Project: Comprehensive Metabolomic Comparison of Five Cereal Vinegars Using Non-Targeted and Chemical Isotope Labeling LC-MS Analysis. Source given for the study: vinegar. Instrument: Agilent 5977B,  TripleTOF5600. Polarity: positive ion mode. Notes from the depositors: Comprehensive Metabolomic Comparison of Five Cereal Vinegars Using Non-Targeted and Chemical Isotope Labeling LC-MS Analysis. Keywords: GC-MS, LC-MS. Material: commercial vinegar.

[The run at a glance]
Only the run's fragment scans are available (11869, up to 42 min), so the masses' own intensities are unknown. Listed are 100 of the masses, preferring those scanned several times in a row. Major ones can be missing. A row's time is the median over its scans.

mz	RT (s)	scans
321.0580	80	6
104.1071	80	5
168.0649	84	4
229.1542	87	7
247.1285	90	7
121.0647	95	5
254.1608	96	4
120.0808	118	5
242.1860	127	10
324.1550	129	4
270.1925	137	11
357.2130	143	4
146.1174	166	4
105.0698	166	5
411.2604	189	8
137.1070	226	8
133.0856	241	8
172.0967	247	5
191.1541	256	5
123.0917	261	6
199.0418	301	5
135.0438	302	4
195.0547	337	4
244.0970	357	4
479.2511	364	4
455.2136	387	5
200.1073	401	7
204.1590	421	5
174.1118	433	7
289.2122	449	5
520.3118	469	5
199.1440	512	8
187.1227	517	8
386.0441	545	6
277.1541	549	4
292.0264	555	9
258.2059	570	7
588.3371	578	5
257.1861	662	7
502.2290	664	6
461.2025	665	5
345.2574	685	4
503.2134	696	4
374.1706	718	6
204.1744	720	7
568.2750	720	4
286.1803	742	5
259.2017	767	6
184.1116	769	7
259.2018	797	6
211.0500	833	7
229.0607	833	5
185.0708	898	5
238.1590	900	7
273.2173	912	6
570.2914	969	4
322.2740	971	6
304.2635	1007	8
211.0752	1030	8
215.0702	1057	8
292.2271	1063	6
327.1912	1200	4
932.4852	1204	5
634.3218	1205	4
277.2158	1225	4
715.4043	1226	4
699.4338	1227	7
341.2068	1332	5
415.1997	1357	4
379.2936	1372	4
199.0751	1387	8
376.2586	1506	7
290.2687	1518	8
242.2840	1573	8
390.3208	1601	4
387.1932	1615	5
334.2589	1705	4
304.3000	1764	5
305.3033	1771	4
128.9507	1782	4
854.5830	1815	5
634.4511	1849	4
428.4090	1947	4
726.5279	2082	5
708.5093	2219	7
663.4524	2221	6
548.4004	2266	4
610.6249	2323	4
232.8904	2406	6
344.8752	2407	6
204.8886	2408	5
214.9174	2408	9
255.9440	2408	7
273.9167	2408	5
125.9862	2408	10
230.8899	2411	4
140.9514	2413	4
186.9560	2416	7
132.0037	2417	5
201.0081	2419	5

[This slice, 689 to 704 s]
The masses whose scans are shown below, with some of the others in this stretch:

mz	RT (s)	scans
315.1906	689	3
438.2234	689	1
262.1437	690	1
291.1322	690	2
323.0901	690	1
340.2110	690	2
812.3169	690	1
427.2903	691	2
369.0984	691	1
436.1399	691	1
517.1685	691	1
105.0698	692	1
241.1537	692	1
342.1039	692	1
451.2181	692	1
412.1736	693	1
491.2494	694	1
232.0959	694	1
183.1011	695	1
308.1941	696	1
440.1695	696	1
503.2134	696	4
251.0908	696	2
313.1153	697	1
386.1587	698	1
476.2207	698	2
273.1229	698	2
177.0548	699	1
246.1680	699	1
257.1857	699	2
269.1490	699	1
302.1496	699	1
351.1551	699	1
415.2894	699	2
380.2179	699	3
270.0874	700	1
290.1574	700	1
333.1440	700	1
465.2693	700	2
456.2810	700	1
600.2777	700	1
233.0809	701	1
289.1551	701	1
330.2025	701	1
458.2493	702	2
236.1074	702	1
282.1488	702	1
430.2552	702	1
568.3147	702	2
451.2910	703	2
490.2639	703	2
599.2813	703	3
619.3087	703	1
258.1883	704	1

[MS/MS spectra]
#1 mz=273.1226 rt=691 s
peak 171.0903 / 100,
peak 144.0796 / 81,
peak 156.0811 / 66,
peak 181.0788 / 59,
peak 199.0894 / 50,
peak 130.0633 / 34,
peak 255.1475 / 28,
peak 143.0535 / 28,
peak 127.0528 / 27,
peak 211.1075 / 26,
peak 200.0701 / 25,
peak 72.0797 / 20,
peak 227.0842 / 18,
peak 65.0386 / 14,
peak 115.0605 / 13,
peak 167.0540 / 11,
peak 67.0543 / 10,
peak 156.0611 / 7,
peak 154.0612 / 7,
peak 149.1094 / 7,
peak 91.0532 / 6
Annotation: Ion C15H17N2O3+, likely [M+H]+ of C15H16N2O3; structure open. (p = 0.78).
Possible structures for C15H16N2O3 [M+H]+ (probability):
  COC(=O)C1Cc2c([nH]c3ccccc23)CN1C(C)=O: 0.11
  ethyl 2-[3-(4-methylphenyl)-6-oxopyridazin-1-yl]acetate, CCOC(=O)Cn1nc(-c2ccc(C)cc2)ccc1=O: 0.04
  something else: 0.85

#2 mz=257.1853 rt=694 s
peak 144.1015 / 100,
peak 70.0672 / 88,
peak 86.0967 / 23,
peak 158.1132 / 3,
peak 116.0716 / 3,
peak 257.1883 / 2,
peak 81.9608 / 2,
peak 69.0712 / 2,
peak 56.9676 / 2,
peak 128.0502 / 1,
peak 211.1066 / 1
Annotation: [M+H]+ of C13H24N2O3; a weak lead is CCOC(=O)C1CCCN1C(=O)C(N)C(C)CC or something close to it. (p = 0.52). Class: Carboxylic acids and derivatives.
Possible structures for C13H24N2O3 [M+H]+ (probability):
  CCOC(=O)C1CCCN1C(=O)C(N)C(C)CC: 0.28
  something else: 0.72

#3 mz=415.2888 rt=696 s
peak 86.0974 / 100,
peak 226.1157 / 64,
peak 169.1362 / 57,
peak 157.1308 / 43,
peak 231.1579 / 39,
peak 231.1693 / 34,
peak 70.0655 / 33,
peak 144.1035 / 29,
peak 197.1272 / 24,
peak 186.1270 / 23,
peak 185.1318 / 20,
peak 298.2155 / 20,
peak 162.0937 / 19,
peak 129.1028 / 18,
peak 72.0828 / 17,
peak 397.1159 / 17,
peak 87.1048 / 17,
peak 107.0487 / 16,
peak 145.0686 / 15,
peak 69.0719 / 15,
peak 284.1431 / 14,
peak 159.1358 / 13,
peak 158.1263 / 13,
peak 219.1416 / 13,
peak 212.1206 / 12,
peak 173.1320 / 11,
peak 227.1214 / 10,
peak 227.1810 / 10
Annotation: Ion C20H39N4O5+, likely [M+H]+ of C20H38N4O5; structure open. This scan alone may not settle the call. (p = 0.81)

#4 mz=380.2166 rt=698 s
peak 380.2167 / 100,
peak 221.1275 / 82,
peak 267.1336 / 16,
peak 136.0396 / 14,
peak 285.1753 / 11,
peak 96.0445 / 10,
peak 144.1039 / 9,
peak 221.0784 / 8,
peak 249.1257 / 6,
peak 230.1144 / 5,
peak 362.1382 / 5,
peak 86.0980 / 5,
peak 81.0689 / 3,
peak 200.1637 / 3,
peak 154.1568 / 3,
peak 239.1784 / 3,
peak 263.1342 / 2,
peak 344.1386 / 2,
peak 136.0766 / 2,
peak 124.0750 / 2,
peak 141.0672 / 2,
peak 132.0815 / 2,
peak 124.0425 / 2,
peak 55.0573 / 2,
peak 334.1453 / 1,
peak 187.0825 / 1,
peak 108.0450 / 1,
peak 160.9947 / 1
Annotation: The ion is C19H30N3O5+. (p = 0.96) Class: Carboxylic acids and derivatives.

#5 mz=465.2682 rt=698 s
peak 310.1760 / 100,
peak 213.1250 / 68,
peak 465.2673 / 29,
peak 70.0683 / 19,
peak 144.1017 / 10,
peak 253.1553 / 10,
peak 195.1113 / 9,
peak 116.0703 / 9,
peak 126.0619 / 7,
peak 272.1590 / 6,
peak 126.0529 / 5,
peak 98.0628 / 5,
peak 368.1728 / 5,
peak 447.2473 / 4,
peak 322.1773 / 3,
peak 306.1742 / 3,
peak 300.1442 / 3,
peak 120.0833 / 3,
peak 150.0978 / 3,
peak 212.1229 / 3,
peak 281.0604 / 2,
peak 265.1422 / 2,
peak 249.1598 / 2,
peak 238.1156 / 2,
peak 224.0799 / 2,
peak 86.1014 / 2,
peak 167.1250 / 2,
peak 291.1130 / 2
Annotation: Ion C23H37N4O6+, likely [M+H]+ of C23H36N4O6; structure open. (p = 0.97) Class: Polypeptides.

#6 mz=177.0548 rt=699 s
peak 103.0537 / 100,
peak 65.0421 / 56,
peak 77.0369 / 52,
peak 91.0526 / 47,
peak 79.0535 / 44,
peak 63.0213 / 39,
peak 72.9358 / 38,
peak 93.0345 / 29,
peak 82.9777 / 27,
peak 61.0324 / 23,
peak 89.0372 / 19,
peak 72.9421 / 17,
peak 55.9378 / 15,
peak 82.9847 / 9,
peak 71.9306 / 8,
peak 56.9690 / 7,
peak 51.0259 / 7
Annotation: Mass differences fit C2H2O3 to 103.0537. Low-mass fragments fit 93.0345 C6H5O+.

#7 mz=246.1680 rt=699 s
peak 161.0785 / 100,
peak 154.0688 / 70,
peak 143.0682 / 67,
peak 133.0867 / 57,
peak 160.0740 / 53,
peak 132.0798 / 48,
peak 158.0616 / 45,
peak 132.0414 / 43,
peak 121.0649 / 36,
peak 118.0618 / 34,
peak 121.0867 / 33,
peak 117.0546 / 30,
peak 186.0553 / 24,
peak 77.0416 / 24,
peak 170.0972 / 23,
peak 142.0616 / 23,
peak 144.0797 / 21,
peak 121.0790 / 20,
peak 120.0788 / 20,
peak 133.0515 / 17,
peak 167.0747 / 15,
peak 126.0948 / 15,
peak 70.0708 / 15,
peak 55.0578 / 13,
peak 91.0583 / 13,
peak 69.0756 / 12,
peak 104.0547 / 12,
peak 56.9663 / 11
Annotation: Best ion formula, uncertain: C15H21N2O+. What was isolated is the M+1 isotope of that ion.

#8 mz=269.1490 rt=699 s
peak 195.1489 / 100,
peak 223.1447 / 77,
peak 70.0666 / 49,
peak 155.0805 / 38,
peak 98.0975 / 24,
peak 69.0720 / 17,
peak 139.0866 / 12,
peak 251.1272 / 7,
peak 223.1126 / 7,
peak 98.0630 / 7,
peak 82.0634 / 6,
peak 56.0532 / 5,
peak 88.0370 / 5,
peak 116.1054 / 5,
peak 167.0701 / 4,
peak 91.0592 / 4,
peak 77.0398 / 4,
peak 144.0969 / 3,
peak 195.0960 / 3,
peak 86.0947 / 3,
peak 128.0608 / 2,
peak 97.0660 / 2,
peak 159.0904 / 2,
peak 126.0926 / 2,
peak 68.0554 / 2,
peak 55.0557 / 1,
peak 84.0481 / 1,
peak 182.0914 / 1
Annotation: Ion C13H21N2O4+, likely [M+H]+ of C13H20N2O4; structure open. (p = 0.97). Class: Carboxylic acids and derivatives.
Possible structures for C13H20N2O4 [M+H]+ (probability):
  CC(C)CC(C(=O)O)N1CC(=O)N2CCCC2C1=O (in silico): 0.12
  something else: 0.88

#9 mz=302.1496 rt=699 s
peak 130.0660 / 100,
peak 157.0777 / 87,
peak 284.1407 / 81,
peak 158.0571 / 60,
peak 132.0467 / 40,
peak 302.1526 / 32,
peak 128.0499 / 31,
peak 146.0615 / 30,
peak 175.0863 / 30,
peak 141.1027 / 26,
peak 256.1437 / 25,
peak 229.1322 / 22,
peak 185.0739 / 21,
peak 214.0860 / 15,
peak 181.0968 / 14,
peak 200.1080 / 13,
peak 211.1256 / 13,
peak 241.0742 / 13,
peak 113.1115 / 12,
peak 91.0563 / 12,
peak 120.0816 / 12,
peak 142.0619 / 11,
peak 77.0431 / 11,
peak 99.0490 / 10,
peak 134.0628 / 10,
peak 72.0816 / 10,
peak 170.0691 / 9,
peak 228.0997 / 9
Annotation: [M+H]+ of C16H19N3O3; a weak lead is CC(C)C1NC(=O)C2CC3(O)c4ccccc4NC3N2C1=O or something close to it. (p = 0.56)

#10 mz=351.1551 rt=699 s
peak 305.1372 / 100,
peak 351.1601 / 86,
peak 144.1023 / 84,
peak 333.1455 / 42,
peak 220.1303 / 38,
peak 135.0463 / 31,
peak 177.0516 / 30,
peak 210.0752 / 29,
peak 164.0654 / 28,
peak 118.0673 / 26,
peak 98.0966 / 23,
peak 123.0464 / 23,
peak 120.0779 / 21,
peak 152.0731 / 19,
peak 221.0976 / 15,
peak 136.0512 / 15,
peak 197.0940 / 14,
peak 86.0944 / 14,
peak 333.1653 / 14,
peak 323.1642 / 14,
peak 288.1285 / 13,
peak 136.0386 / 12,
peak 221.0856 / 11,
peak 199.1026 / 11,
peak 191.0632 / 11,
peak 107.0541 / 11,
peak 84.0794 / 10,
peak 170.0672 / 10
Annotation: Mass differences fit H2O to 333.1455. Low-mass fragments fit 98.0966 C6H12N+.

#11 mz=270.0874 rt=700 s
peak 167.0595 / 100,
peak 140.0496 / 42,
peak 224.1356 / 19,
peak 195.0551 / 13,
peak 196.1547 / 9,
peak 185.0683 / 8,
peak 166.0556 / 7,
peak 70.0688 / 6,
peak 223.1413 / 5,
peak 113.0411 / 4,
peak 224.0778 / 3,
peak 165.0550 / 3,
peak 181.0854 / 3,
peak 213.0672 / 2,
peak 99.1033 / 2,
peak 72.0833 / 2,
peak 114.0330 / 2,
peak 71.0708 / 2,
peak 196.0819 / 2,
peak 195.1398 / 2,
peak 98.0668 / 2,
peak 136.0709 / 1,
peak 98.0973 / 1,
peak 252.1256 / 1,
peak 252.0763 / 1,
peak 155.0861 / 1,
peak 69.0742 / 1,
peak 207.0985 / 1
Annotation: Ion C14H12N3O3+, likely [M+H]+ of C14H11N3O3; structure open. (p = 0.78).
Possible structures for C14H11N3O3 [M+H]+ (probability):
  O=C(O)CNC(=O)c1nccc2c1[nH]c1ccccc12 (in silico): 0.11
  something else: 0.89

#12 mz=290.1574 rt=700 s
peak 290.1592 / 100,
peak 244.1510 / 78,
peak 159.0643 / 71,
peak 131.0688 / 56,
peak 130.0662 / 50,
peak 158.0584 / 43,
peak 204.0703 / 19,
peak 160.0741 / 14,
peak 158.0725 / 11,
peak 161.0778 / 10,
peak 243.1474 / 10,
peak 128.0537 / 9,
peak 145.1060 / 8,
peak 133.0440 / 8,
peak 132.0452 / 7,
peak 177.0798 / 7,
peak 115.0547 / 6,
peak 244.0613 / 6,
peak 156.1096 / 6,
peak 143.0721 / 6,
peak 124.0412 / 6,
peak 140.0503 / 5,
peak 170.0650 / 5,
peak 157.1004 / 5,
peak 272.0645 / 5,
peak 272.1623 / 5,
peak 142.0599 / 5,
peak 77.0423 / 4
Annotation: The ion is C16H21N2O3+. What was isolated is the M+1 isotope of that ion.

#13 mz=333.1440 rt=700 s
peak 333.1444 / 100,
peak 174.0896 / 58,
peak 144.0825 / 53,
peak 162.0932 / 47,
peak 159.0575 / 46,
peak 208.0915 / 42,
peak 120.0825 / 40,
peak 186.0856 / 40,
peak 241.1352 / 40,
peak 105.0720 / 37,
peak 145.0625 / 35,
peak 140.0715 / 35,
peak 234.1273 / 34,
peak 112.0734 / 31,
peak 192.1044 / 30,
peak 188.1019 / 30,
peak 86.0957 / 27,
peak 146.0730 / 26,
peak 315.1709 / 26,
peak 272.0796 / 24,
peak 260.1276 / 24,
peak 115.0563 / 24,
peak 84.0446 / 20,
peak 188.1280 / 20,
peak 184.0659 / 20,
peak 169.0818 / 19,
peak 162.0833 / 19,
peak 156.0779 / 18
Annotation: Best ion formula, uncertain: C17H21N2O5+. This ion alone may not settle the call.

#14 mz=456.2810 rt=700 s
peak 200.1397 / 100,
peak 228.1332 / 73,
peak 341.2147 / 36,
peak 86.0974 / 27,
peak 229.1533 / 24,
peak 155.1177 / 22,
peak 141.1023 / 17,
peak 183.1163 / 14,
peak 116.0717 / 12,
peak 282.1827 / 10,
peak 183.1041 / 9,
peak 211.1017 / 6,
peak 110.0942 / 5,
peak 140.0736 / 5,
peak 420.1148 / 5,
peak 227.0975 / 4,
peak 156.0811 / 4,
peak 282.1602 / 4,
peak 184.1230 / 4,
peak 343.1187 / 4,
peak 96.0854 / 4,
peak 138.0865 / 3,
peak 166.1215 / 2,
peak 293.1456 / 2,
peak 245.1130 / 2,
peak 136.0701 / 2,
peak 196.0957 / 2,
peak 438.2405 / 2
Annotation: Ion C21H38N5O6+, likely [M+H]+ of C21H37N5O6; structure open. (p = 0.96)

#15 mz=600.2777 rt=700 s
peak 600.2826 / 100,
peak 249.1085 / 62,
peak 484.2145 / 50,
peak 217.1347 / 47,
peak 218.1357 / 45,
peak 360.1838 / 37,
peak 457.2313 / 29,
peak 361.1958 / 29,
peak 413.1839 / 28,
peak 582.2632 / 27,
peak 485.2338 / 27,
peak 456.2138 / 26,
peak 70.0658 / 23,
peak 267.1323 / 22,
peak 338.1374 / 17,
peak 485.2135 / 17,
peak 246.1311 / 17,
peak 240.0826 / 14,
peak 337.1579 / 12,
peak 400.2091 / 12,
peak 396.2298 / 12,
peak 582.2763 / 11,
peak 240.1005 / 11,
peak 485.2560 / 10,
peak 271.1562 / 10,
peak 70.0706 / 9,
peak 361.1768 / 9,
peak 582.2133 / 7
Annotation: Low-mass fragments fit 70.0658 C4H8N+.

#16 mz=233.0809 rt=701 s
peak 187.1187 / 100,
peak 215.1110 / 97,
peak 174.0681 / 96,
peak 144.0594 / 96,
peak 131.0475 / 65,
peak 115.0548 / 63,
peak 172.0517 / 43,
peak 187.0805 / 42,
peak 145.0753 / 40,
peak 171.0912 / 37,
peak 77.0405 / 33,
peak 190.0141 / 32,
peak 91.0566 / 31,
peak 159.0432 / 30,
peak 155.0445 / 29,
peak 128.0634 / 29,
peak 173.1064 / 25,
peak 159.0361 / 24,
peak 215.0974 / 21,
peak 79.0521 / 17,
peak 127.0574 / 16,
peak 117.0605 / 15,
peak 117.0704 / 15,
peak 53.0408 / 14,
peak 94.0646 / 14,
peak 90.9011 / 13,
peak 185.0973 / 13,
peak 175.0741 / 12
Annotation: Ion C13H13O4+, likely [M+H]+ of C13H12O4; structure open. Much of the strong signal is not assigned to this ion.

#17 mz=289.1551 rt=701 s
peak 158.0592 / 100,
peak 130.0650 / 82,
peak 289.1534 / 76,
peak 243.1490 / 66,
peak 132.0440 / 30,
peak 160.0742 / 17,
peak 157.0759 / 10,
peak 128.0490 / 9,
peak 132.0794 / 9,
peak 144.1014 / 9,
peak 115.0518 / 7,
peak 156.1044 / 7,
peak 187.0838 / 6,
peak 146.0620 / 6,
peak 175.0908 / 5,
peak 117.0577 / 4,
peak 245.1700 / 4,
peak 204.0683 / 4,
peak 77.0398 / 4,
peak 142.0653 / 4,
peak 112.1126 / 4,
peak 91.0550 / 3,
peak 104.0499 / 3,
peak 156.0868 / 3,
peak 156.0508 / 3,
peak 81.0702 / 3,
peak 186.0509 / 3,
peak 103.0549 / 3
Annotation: Ion C16H21N2O3+, likely [M+H]+ of C16H20N2O3; structure open. (p = 0.78) Class: Carboxylic acids and derivatives.

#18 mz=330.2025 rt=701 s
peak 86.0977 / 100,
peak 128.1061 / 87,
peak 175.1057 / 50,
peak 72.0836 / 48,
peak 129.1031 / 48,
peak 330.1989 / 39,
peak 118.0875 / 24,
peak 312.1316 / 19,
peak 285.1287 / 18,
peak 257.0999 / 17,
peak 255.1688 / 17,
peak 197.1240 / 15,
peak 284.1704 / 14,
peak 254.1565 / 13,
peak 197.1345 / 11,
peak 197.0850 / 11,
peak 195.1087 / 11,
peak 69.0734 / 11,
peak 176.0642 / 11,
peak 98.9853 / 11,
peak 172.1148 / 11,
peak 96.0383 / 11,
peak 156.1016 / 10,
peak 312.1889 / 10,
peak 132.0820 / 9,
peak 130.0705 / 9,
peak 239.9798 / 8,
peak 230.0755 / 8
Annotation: Best ion formula, uncertain: C15H28N3O5+. (p = 0.64)

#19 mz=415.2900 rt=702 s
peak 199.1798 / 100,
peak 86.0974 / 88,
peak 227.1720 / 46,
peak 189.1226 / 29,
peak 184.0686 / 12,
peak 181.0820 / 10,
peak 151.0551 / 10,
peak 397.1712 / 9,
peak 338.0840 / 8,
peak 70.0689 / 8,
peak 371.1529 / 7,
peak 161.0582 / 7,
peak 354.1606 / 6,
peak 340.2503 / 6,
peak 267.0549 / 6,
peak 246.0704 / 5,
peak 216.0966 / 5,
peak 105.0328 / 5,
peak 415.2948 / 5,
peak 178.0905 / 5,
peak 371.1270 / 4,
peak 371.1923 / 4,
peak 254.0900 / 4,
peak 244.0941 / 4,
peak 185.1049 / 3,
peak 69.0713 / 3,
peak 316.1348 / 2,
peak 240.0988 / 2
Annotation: Ion C20H39N4O5+, likely [M+H]+ of C20H38N4O5; structure open. (p = 0.93) Class: Polypeptides.

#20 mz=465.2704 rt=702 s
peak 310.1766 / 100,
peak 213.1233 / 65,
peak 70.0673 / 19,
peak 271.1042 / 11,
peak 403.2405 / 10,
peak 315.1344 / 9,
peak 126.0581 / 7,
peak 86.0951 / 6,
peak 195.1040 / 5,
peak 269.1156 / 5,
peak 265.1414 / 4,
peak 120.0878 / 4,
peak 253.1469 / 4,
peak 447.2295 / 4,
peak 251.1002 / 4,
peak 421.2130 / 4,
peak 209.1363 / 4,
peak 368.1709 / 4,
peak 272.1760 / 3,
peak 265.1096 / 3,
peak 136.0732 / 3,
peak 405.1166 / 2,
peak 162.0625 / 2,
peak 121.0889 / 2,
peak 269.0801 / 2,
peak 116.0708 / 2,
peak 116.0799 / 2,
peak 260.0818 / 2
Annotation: Ion C23H37N4O6+, likely [M+H]+ of C23H36N4O6; structure open. (p = 0.94) Class: Polypeptides.

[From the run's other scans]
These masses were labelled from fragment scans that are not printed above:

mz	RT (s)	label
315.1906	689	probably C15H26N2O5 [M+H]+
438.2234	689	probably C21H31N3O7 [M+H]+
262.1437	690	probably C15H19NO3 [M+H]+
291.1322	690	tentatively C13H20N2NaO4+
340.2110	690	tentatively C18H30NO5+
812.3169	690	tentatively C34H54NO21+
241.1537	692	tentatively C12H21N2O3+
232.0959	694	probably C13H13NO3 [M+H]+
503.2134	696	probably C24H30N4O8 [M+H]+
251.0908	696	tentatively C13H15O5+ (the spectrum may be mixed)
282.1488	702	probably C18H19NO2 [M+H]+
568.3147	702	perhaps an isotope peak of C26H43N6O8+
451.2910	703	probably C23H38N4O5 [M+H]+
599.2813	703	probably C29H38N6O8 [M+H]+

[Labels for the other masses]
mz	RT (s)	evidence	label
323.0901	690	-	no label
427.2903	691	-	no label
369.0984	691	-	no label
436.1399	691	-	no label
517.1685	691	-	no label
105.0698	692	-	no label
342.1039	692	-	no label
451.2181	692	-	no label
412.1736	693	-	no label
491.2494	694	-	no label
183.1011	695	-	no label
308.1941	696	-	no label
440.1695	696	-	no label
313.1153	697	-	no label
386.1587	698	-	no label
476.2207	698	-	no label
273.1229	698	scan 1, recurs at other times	probably C15H16N2O3 [M+H]+ (perhaps background, or a peak's tail)
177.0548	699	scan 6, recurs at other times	no label (perhaps background, or a peak's tail)
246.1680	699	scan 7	perhaps an isotope peak of C15H21N2O+
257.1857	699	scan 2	tentatively CCOC(=O)C1CCCN1C(=O)C(N)C(C)CC or an isomer, C13H24N2O3 [M+H]+
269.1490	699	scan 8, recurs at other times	probably C13H20N2O4 [M+H]+ (perhaps background, or a peak's tail)
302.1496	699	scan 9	tentatively CC(C)C1NC(=O)C2CC3(O)c4ccccc4NC3N2C1=O or an isomer, C16H19N3O3 [M+H]+
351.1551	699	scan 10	no label
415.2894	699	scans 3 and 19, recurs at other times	probably C20H38N4O5 [M+H]+ (perhaps background, or a peak's tail)
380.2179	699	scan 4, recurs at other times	C19H30N3O5+ (perhaps background, or a peak's tail)
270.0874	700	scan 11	probably C14H11N3O3 [M+H]+
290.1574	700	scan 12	perhaps an isotope peak of C16H21N2O3+
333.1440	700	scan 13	tentatively C17H21N2O5+
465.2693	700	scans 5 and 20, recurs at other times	probably C23H36N4O6 [M+H]+ (perhaps background, or a peak's tail)
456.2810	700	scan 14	probably C21H37N5O6 [M+H]+
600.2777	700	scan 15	no label
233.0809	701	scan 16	probably C13H12O4 [M+H]+ (the spectrum may be mixed)
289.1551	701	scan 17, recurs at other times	probably C16H20N2O3 [M+H]+ (perhaps background, or a peak's tail)
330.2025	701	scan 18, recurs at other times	tentatively C15H28N3O5+ (perhaps background, or a peak's tail)
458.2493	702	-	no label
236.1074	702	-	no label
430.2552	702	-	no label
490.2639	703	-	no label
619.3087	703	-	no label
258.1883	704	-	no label